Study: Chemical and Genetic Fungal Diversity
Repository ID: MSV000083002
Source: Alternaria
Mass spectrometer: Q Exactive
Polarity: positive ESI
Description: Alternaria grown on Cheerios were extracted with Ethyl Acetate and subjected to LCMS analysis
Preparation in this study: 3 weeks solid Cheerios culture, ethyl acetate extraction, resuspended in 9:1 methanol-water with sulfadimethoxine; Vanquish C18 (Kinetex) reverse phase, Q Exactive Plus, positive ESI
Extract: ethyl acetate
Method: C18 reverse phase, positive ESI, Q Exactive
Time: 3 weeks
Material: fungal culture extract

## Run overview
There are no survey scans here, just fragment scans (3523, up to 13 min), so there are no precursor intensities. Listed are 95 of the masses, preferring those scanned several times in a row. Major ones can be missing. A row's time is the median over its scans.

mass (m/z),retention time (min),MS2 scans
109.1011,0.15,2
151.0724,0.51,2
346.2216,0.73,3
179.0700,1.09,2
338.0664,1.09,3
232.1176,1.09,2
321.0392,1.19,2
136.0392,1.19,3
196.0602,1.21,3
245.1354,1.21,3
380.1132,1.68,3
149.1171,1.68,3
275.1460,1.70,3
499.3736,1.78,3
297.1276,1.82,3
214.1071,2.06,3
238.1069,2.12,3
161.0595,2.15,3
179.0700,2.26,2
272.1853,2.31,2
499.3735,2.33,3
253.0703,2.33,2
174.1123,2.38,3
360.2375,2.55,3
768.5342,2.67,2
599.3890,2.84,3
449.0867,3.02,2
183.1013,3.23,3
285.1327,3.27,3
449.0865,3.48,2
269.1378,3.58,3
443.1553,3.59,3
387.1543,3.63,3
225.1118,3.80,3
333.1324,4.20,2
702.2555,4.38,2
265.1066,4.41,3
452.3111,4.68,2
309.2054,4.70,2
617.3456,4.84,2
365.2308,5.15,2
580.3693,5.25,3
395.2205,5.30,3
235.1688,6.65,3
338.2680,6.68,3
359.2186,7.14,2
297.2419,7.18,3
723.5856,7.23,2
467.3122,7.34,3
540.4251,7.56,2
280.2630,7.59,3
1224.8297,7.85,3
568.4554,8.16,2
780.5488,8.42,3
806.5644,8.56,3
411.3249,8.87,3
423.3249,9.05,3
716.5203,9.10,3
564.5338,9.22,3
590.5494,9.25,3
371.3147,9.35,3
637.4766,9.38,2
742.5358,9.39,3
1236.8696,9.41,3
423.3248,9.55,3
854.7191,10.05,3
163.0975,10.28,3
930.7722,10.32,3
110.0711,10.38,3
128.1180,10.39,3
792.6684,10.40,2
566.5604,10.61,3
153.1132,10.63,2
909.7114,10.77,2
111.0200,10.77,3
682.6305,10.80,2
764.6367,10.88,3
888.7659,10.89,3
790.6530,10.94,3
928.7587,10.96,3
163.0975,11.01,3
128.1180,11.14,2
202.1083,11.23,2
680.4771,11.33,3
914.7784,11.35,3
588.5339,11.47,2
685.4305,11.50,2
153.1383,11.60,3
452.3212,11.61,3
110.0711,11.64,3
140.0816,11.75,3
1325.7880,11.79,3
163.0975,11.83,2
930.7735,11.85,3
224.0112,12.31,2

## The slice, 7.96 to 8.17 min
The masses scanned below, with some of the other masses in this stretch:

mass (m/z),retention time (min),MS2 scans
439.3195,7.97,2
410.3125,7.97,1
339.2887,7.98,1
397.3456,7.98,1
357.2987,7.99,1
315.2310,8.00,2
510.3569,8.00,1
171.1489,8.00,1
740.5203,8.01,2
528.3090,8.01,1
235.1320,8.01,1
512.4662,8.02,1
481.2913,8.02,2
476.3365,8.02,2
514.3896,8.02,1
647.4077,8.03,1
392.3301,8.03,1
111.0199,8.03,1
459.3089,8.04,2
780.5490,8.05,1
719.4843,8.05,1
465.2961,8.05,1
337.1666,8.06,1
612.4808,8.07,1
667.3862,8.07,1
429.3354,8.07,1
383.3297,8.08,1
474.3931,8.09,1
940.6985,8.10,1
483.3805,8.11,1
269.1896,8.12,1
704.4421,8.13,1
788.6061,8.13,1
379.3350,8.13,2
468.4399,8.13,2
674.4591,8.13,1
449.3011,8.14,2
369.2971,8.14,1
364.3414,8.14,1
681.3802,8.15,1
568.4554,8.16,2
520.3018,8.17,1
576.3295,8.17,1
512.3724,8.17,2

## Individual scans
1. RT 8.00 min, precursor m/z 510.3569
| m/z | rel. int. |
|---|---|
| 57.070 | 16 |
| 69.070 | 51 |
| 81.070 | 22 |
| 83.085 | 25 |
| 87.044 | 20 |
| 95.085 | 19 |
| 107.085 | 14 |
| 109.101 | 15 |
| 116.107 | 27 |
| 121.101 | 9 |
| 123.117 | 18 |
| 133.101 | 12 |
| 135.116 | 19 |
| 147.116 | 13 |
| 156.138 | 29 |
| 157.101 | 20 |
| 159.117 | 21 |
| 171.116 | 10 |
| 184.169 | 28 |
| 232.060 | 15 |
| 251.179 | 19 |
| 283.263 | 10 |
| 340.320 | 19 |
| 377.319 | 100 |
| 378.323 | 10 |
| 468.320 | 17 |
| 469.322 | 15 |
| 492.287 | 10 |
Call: Likely formula C32H47NO4 ([M+H]+, ion C32H48NO4+). A better scan would help confirm this. (p = 0.76).
Assigned peaks: m/z 377.319 C28H41+ | m/z 340.320 C21H42NO2+ | m/z 283.263 C18H35O2+ | m/z 251.179 C19H23+ | m/z 232.060 C12H10NO4+ | m/z 184.169 C11H22NO+ | m/z 171.116 C13H15+ | m/z 159.117 C12H15+ | m/z 157.101 C12H13+ | m/z 156.138 C9H18NO+ | m/z 147.116 C11H15+ | m/z 135.116 C10H15+ | m/z 133.101 C10H13+ | m/z 123.117 C9H15+ | m/z 121.101 C9H13+ | m/z 116.107 C6H14NO+ | m/z 109.101 C8H13+ | m/z 107.085 C8H11+ | m/z 95.085 C7H11+ | m/z 87.044 C4H7O2+ | m/z 83.085 C6H11+ | m/z 81.070 C6H9+ | m/z 69.070 C5H9+ | m/z 57.070 C4H9+

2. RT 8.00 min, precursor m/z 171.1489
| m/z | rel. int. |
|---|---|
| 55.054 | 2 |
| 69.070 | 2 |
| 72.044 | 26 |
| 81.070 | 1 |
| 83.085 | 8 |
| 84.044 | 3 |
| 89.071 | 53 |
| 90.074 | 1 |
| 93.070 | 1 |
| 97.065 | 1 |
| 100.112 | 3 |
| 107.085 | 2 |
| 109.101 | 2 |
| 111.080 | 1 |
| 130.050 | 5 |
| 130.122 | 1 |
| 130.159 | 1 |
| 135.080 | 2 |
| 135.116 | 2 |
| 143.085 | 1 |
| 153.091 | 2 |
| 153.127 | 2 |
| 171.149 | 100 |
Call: Likely formula C9H18N2O ([M+H]+, ion C9H19N2O+). (p = 0.93).
Structure candidates for C9H18N2O [M+H]+, most likely first: 3-Cyclohexyl-1,1-dimethylurea, CN(C)C(=O)NC1CCCCC1, p=14% | something else, p=86%
Assigned peaks: m/z 171.149 C9H19N2O+ precursor | m/z 107.085 C8H11+ | m/z 100.112 C6H14N+ loss of C3H5NO | m/z 89.071 C3H9N2O+ loss of C6H10 | m/z 84.044 C4H6NO+ loss of C5H13N | m/z 83.085 C6H11+ loss of C3H8N2O | m/z 72.044 C3H6NO+ loss of C6H13N | m/z 69.070 C5H9+ | m/z 55.054 C4H7+

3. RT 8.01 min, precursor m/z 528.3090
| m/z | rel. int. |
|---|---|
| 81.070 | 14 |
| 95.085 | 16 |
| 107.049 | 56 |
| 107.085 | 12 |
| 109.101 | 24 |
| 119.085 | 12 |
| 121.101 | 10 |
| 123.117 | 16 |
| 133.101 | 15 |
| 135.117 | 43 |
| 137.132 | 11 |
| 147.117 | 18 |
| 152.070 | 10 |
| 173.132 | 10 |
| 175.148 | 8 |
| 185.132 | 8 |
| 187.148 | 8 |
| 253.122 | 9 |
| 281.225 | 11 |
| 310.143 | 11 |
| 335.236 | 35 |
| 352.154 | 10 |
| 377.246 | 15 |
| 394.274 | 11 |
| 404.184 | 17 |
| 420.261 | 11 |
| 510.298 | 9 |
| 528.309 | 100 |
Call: Ion formula C34H42NO4+; adduct and structure open. (p = 0.94).
Structure candidates for C34H41NO4 [M+H]+, most likely first: Phomapyrrolidone B, CC1=CC2(C)C(=C(C)C3C4CC(C)CC(C)C4C4Oc5ccc(cc5)CC5C(O)=NC(=O)C5C(=O)C2C43)C1C, p=9% | CC1=CC2(C)C(=C(C)C3C4CC(C)CC(C)C4C4Oc5ccc(cc5)CC5(O)C=C(C(=O)C2C43)C(O)=N5)C1C, p=8% | C=CC(C)=CC1(C)C=C(C)C2C3CC(C)CC(C)C3C3Oc4ccc(cc4)CC4C(=O)NC(=O)C4C(=O)C1C32, p=5% | something else, p=78%
Assigned peaks: m/z 528.309 C34H42NO4+ precursor | m/z 404.184 C25H26NO4+ | m/z 394.274 C26H36NO2+ | m/z 377.246 C26H33O2+ | m/z 352.154 C21H22NO4+ | m/z 335.236 C24H31O+ | m/z 310.143 C19H20NO3+ | m/z 281.225 C21H29+ | m/z 253.122 C17H17O2+ | m/z 187.148 C14H19+ | m/z 185.132 C14H17+ | m/z 175.148 C13H19+ | m/z 173.132 C13H17+ | m/z 152.070 C8H10NO2+ | m/z 147.117 C11H15+ | m/z 137.132 C10H17+ | m/z 135.117 C10H15+ | m/z 133.101 C10H13+ | m/z 123.117 C9H15+ | m/z 121.101 C9H13+ | m/z 119.085 C9H11+ | m/z 109.101 C8H13+ | m/z 107.085 C8H11+ | m/z 107.049 C7H7O+ | m/z 95.085 C7H11+ | m/z 81.070 C6H9+

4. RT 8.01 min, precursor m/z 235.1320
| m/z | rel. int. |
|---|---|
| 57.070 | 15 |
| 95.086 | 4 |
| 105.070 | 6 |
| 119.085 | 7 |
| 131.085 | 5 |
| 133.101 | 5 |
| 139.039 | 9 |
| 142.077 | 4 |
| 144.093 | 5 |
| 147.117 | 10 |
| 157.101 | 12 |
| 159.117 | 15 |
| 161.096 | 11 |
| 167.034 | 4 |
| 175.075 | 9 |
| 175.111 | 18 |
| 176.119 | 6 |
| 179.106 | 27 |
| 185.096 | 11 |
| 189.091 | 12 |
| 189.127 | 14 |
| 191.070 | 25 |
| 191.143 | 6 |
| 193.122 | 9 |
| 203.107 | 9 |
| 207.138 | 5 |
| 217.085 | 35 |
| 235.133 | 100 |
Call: Likely formula C14H18O3 ([M+H]+, ion C14H19O3+). (p = 0.87). Likely class: Pyrans.
Structure candidates for C14H18O3 [M+H]+, most likely first: Phomenin B, CC=C(C)C=C(C)c1cc(OC)c(C)c(=O)o1, p=28% | CC=C(C)C=C(C)c1oc(=O)cc(OC)c1C, p=14% | CCC=C(C)C=Cc1cc(OC)c(C)c(=O)o1, p=4% | something else, p=54%
Assigned peaks: m/z 235.133 C14H19O3+ precursor | m/z 207.138 C13H19O2+ loss of CO | m/z 203.107 C13H15O2+ loss of CH4O | m/z 193.122 C12H17O2+ loss of C2H2O | m/z 191.143 C13H19O+ loss of CO2 | m/z 191.070 C11H11O3+ loss of C3H8 | m/z 189.127 C13H17O+ loss of CH2O2 | m/z 189.091 C12H13O2+ loss of C2H6O | m/z 185.096 C13H13O+ | m/z 179.106 C11H15O2+ loss of C3H4O | m/z 176.119 C12H16O+• | m/z 175.111 C12H15O+ loss of C2H4O2 | m/z 175.075 C11H11O2+ loss of C3H8O | m/z 161.096 C11H13O+ loss of C3H6O2 | m/z 159.117 C12H15+ loss of C2H4O3 | m/z 157.101 C12H13+ loss of C2H6O3 | m/z 147.117 C11H15+ loss of C3H4O3 | m/z 144.093 C11H12+• | m/z 142.077 C11H10+• | m/z 139.039 C7H7O3+ loss of C7H12 | m/z 133.101 C10H13+ | m/z 131.085 C10H11+ | m/z 119.085 C9H11+ | m/z 105.070 C8H9+ | m/z 95.086 C7H11+ | m/z 57.070 C4H9+

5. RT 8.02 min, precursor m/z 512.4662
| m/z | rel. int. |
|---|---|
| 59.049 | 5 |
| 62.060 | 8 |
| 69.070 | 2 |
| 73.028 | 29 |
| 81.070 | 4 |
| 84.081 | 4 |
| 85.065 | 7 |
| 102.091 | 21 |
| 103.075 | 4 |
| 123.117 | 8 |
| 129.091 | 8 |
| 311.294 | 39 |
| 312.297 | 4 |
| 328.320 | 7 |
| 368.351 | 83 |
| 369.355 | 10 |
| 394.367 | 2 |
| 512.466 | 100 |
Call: Ion formula C31H62NO4+; adduct and structure open. (p = 0.97). Likely class: Fatty Acyls.
Assigned peaks: m/z 512.466 C31H62NO4+ precursor | m/z 368.351 C23H46NO2+ | m/z 328.320 C20H42NO2+ | m/z 311.294 C20H39O2+ | m/z 129.091 C7H13O2+ | m/z 123.117 C9H15+ | m/z 103.075 C5H11O2+ | m/z 102.091 C5H12NO+ | m/z 85.065 C5H9O+ | m/z 84.081 C5H10N+ | m/z 81.070 C6H9+ | m/z 73.028 C3H5O2+ | m/z 62.060 C2H8NO+ | m/z 59.049 C3H7O+

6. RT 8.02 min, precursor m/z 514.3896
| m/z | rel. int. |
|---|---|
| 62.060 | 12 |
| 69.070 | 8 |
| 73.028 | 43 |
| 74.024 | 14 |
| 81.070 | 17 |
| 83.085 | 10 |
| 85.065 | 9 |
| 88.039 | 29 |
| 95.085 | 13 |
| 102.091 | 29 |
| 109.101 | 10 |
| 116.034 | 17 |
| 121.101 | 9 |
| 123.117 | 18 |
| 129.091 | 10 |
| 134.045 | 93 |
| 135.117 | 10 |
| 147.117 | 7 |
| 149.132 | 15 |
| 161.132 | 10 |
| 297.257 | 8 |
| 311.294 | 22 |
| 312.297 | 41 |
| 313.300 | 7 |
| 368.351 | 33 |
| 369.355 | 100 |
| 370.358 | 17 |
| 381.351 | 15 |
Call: Likely formula C32H51NO4 ([M+H]+, ion C32H52NO4+). A better scan would help confirm this. (p = 0.77).
Assigned peaks: m/z 381.351 C28H45+ | m/z 368.351 C23H46NO2+ | m/z 311.294 C20H39O2+ | m/z 297.257 C22H33+ | m/z 161.132 C12H17+ | m/z 149.132 C11H17+ | m/z 147.117 C11H15+ | m/z 135.117 C10H15+ | m/z 134.045 C4H8NO4+ | m/z 129.091 C7H13O2+ | m/z 123.117 C9H15+ | m/z 121.101 C9H13+ | m/z 116.034 C4H6NO3+ | m/z 109.101 C8H13+ | m/z 102.091 C5H12NO+ | m/z 95.085 C7H11+ | m/z 88.039 C3H6NO2+ | m/z 85.065 C5H9O+ | m/z 83.085 C6H11+ | m/z 81.070 C6H9+ | m/z 74.024 C2H4NO2+ | m/z 73.028 C3H5O2+ | m/z 69.070 C5H9+ | m/z 62.060 C2H8NO+

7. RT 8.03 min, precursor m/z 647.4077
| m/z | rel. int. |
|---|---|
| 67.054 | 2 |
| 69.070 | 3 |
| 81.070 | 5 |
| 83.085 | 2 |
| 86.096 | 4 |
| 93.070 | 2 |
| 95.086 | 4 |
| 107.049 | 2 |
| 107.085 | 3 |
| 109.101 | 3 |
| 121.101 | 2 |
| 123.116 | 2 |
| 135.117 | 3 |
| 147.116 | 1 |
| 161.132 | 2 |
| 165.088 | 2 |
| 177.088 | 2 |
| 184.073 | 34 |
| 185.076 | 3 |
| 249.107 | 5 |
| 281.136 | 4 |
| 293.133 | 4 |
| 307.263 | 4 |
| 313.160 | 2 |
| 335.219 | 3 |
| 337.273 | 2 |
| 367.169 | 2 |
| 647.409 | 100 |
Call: Low-mass fragments fit 135.117 C10H15+, 123.116 C9H15+, 121.101 C9H13+, 109.101 C8H13+, 107.085 C8H11+, 107.049 C7H7O+, 95.086 C7H11+, 93.070 C7H9+, 86.096 C5H12N+, 83.085 C6H11+, 81.070 C6H9+, 69.070 C5H9+, 67.054 C5H7+.

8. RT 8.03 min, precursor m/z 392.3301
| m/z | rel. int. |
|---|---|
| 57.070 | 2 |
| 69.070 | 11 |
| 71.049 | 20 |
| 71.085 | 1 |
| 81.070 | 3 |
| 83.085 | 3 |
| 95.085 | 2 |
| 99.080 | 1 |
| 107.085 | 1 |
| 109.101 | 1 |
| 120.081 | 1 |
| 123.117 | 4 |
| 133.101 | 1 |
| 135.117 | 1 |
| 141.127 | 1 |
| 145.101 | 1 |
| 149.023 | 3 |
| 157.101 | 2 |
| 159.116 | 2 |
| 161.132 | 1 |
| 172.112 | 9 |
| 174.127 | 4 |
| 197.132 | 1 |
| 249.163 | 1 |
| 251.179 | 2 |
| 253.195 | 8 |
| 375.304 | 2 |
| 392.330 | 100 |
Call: Mass differences fit NH3 to 375.304. Low-mass fragments fit 174.127 C12H16N+, 172.112 C12H14N+, 161.132 C12H17+, 159.116 C12H15+, 157.101 C12H13+, 145.101 C11H13+, 141.127 C9H17O+, 135.117 C10H15+, 133.101 C10H13+, 123.117 C9H15+, 120.081 C8H10N+, 109.101 C8H13+, 107.085 C8H11+, 99.080 C6H11O+, 95.085 C7H11+, 83.085 C6H11+, 81.070 C6H9+, 71.085 C5H11+, 71.049 C4H7O+, 69.070 C5H9+, 57.070 C4H9+.

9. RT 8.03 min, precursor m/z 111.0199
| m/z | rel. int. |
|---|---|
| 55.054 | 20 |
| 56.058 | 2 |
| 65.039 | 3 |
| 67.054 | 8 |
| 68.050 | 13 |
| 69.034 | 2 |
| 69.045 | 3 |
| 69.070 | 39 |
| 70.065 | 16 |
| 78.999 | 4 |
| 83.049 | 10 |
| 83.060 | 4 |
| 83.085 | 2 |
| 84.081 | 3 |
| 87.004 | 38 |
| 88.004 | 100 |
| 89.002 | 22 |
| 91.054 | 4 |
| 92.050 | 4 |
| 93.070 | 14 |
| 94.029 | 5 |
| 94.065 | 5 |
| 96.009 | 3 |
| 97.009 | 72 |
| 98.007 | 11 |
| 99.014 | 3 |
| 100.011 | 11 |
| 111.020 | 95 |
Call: No confident match or formula.

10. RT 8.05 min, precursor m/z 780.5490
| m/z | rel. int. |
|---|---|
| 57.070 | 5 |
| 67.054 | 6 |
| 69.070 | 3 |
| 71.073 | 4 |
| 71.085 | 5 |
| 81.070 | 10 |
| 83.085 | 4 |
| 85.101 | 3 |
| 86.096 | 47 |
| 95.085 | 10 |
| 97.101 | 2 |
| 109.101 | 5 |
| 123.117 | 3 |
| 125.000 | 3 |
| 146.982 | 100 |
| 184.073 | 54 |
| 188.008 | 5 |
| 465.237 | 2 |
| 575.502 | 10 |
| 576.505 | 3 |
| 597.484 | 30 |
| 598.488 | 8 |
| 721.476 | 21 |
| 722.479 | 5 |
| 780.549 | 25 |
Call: Likely formula C42H80NO8P ([M+Na]+, ion C42H80NNaO8P+). (p = 0.96). Likely class: Glycerophospholipids.
Assigned peaks: m/z 780.549 C42H80NNaO8P+ precursor | m/z 721.476 C39H71NaO8P+ loss of C3H9N | m/z 575.502 C37H67O4+ | m/z 188.008 C4H8NNaO4P+ | m/z 146.982 C2H5NaO4P+ | m/z 109.101 C8H13+ | m/z 95.085 C7H11+ | m/z 86.096 C5H12N+ | m/z 81.070 C6H9+ | m/z 71.085 C5H11+ | m/z 67.054 C5H7+ | m/z 57.070 C4H9+

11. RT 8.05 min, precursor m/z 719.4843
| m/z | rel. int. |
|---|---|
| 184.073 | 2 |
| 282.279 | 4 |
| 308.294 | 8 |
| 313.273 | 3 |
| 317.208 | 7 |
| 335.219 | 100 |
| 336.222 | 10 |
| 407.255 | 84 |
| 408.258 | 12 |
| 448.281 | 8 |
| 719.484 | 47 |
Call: Best ion formula, uncertain: C43H68NaO7+. (p = 0.51).
Assigned peaks: m/z 719.484 C43H68NaO7+ precursor | m/z 407.255 C25H36NaO3+ | m/z 335.219 C18H32NaO4+ | m/z 317.208 C18H30NaO3+

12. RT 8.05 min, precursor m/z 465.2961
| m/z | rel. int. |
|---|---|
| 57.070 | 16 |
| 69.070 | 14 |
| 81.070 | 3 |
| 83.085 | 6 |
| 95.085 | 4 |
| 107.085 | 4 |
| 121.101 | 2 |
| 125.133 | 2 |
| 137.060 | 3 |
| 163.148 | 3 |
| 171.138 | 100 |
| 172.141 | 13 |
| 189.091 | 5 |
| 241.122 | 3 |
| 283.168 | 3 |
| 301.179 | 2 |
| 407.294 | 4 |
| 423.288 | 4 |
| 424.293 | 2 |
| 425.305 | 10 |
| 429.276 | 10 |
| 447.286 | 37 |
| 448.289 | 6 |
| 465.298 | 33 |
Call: Best ion formula, uncertain: C28H42NaO4+. (p = 0.61).
Assigned peaks: m/z 465.298 C28H42NaO4+ precursor | m/z 447.286 C28H40NaO3+ loss of H2O | m/z 425.305 C28H41O3+ loss of HNaO | m/z 407.294 C28H39O2+ | m/z 189.091 C12H13O2+ | m/z 171.138 C10H19O2+ | m/z 95.085 C7H11+ | m/z 83.085 C6H11+ | m/z 69.070 C5H9+ | m/z 57.070 C4H9+

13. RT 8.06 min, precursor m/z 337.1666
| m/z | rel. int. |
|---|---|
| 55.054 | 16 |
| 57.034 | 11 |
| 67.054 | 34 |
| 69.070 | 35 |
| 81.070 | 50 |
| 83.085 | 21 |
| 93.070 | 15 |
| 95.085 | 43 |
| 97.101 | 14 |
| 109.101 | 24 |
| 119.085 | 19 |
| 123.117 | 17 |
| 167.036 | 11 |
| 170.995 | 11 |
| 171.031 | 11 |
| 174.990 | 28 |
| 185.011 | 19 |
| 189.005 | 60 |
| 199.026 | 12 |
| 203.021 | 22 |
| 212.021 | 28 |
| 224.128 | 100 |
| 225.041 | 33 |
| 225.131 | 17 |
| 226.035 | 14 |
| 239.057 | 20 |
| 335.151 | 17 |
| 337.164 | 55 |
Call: Likely metal adduct ion. (p = 0.54)

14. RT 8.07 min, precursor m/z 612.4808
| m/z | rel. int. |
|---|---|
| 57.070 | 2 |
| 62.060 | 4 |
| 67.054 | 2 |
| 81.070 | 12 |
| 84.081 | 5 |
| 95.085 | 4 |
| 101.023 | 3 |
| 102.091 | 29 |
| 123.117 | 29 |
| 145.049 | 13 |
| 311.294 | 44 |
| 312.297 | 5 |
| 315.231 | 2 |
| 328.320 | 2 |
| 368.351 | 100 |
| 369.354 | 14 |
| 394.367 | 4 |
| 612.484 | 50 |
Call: Best ion formula, uncertain: C35H66NO7+. (p = 0.62).
Structure candidates for C35H65NO7 [M+H]+, most likely first: CCCCCCCCCCCCCCCCCC(=O)OCCN1C(C)(C)CC(OC(=O)CCC(=O)OCCO)CC1(C)C (in silico), p=20% | something else, p=80%
Assigned peaks: m/z 612.484 C35H66NO7+ precursor | m/z 368.351 C23H46NO2+ | m/z 311.294 C20H39O2+ | m/z 145.049 C6H9O4+ | m/z 123.117 C9H15+ | m/z 102.091 C5H12NO+ | m/z 84.081 C5H10N+ | m/z 81.070 C6H9+ | m/z 62.060 C2H8NO+

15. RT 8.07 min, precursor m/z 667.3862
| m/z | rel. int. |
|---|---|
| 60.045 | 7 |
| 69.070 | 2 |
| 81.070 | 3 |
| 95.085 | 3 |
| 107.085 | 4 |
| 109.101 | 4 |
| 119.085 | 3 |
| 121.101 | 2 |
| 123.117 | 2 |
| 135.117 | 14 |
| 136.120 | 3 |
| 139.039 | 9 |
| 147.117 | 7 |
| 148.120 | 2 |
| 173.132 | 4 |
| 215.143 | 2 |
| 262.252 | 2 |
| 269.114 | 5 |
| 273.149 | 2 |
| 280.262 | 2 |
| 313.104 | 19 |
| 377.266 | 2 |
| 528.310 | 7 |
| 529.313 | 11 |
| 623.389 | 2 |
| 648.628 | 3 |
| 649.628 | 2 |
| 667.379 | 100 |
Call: Low-mass fragments fit 173.132 C13H17+, 147.117 C11H15+, 139.039 C7H7O3+, 135.117 C10H15+, 123.117 C9H15+, 121.101 C9H13+, 119.085 C9H11+, 109.101 C8H13+, 107.085 C8H11+, 95.085 C7H11+, 81.070 C6H9+, 69.070 C5H9+, 60.045 C2H6NO+.

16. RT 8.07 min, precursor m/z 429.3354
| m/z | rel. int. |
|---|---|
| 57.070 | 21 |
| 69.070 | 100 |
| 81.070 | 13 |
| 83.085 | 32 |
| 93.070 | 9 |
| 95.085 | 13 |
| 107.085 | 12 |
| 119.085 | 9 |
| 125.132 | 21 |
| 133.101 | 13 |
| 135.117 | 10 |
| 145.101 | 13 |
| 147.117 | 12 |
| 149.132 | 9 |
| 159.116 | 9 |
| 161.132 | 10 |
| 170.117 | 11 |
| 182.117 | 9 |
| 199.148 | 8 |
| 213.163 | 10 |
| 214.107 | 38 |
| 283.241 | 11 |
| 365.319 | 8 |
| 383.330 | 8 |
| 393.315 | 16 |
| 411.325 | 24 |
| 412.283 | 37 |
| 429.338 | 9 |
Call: Likely formula C28H44O3 ([M+H]+, ion C28H45O3+). (p = 0.76).
Structure candidates for C28H44O3 [M+H]+, most likely first: Ergosterol peroxide, CC(C)C(C)C=CC(C)C1CCC2C1(C)CCC1C23C=CC2(CC(O)CCC12C)OO3, p=16% | 3beta,5alpha-dihydroxyergosta-7,22-dien-6-one, CC(C)C(C)C=CC(C)C1CCC2C3=CC(=O)C4(O)CC(O)CCC4(C)C3CCC21C, p=6% | something else, p=78%
Assigned peaks: m/z 429.338 C28H45O3+ precursor | m/z 411.325 C28H43O2+ loss of H2O | m/z 393.315 C28H41O+ loss of 2 H2O | m/z 383.330 C27H43O+ loss of CH2O2 | m/z 365.319 C27H41+ loss of CH2O2 + H2O | m/z 283.241 C21H31+ | m/z 213.163 C16H21+ | m/z 199.148 C15H19+ | m/z 161.132 C12H17+ | m/z 159.116 C12H15+ | m/z 149.132 C11H17+ | m/z 147.117 C11H15+ | m/z 145.101 C11H13+ | m/z 135.117 C10H15+ | m/z 133.101 C10H13+ | m/z 125.132 C9H17+ | m/z 119.085 C9H11+ | m/z 107.085 C8H11+ | m/z 95.085 C7H11+ | m/z 93.070 C7H9+ | m/z 83.085 C6H11+ | m/z 81.070 C6H9+ | m/z 69.070 C5H9+ | m/z 57.070 C4H9+

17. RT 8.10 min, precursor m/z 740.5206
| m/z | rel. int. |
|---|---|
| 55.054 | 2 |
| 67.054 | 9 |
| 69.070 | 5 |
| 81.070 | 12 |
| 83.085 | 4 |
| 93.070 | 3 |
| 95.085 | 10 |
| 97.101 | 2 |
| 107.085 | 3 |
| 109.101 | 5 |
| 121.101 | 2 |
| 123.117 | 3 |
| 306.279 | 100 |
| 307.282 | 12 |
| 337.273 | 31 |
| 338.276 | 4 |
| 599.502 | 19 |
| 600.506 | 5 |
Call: Likely formula C41H74NO8P ([M+H]+, ion C41H75NO8P+). (p = 0.99). Likely class: Glycerophospholipids.
Assigned peaks: m/z 599.502 C39H67O4+ | m/z 337.273 C21H37O3+ | m/z 306.279 C20H36NO+ | m/z 109.101 C8H13+ | m/z 95.085 C7H11+ | m/z 81.070 C6H9+ | m/z 69.070 C5H9+ | m/z 67.054 C5H7+

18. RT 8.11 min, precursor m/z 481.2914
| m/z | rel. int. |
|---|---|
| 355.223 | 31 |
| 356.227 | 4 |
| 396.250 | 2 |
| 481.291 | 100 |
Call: Likely formula C28H42O5 ([M+Na]+, ion C28H42NaO5+). (p = 0.84). Likely class: Prenol lipids.
Assigned peaks: m/z 481.291 C28H42NaO5+ precursor | m/z 355.223 C21H32NaO3+

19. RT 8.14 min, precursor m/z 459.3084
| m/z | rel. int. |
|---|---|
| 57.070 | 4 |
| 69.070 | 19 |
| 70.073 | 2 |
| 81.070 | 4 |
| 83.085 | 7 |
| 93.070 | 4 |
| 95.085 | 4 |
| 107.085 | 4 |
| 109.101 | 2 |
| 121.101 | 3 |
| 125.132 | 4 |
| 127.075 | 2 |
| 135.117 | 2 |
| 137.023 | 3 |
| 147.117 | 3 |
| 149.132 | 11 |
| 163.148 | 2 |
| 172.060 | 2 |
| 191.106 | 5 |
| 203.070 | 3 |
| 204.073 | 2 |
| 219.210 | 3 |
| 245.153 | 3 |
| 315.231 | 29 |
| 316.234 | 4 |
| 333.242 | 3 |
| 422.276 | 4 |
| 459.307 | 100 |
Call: Comes out with scan 18, and together they fit one molecule, C28H42O5, as [M+Na]+ there and [M+H]+ here. From this scan alone: Ranked ion formulas (unconfirmed): C28H43O5+, score 0.27. Low-mass fragments fit 163.148 C12H19+, 149.132 C11H17+, 147.117 C11H15+, 135.117 C10H15+, 127.075 C7H11O2+, 125.132 C9H17+, 121.101 C9H13+, 109.101 C8H13+, 107.085 C8H11+, 95.085 C7H11+, 93.070 C7H9+, 83.085 C6H11+, 81.070 C6H9+, 69.070 C5H9+, 57.070 C4H9+.

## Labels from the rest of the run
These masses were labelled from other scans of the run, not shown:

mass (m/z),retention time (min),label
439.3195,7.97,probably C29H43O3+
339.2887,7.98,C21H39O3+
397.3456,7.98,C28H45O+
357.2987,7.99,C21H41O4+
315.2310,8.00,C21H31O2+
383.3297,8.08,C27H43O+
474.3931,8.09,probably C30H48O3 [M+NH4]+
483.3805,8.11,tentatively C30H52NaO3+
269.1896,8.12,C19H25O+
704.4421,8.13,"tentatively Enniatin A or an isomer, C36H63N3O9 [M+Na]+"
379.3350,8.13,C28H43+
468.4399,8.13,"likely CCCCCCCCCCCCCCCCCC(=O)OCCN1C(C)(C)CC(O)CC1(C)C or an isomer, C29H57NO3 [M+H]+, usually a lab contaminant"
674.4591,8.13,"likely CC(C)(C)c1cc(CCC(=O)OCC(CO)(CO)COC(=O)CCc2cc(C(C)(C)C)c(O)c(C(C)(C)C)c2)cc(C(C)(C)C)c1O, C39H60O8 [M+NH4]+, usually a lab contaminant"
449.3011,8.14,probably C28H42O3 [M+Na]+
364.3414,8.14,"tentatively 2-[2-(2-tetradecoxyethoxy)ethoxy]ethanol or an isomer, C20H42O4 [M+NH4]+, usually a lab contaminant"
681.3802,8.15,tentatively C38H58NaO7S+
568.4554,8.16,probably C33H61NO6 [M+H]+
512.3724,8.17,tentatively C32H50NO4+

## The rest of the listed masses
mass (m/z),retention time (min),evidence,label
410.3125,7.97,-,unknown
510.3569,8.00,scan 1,probably C32H47NO4 [M+H]+
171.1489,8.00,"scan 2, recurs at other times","probably C9H18N2O [M+H]+ (perhaps background, or a peak's tail)"
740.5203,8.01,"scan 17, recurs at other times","probably C41H74NO8P [M+H]+ (perhaps background, or a peak's tail)"
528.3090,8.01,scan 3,C34H42NO4+
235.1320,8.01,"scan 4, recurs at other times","probably C14H18O3 [M+H]+ (perhaps background, or a peak's tail)"
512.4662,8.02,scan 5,C31H62NO4+
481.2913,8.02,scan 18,probably C28H42O5 [M+Na]+
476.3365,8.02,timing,probably [M+NH4]+ of the molecule that gives 481.2913 (C28H42O5)
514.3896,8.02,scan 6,probably C32H51NO4 [M+H]+
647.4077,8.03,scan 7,unknown
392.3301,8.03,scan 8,unknown
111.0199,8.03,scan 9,unknown
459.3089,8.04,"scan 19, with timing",probably [M+H]+ of the molecule that gives 481.2913 (C28H42O5)
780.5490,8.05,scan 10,probably C42H80NO8P [M+Na]+
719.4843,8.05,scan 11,tentatively C43H68NaO7+
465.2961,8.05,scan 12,tentatively C28H42NaO4+
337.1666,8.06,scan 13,probably a metal adduct ion
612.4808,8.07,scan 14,tentatively C35H66NO7+
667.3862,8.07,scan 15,unknown
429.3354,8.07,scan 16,probably C28H44O3 [M+H]+
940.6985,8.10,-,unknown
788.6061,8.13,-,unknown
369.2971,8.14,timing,"probably [M+Na]+ of the molecule that gives 364.3414 (tentatively 2-[2-(2-tetradecoxyethoxy)ethoxy]ethanol or an isomer), usually a lab contaminant"
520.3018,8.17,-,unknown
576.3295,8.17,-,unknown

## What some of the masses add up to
- At 8.02 min, 3 masses probably come from one molecule, C28H42O5: 481.2913 [M+Na]+, 459.3089 [M+H]+ and 476.3365 [M+NH4]+.
- At 8.14 min, 2 masses probably come from one molecule, tentatively 2-[2-(2-tetradecoxyethoxy)ethoxy]ethanol or an isomer (C20H42O4), usually a lab contaminant: 364.3414 [M+NH4]+ and 369.2971 [M+Na]+.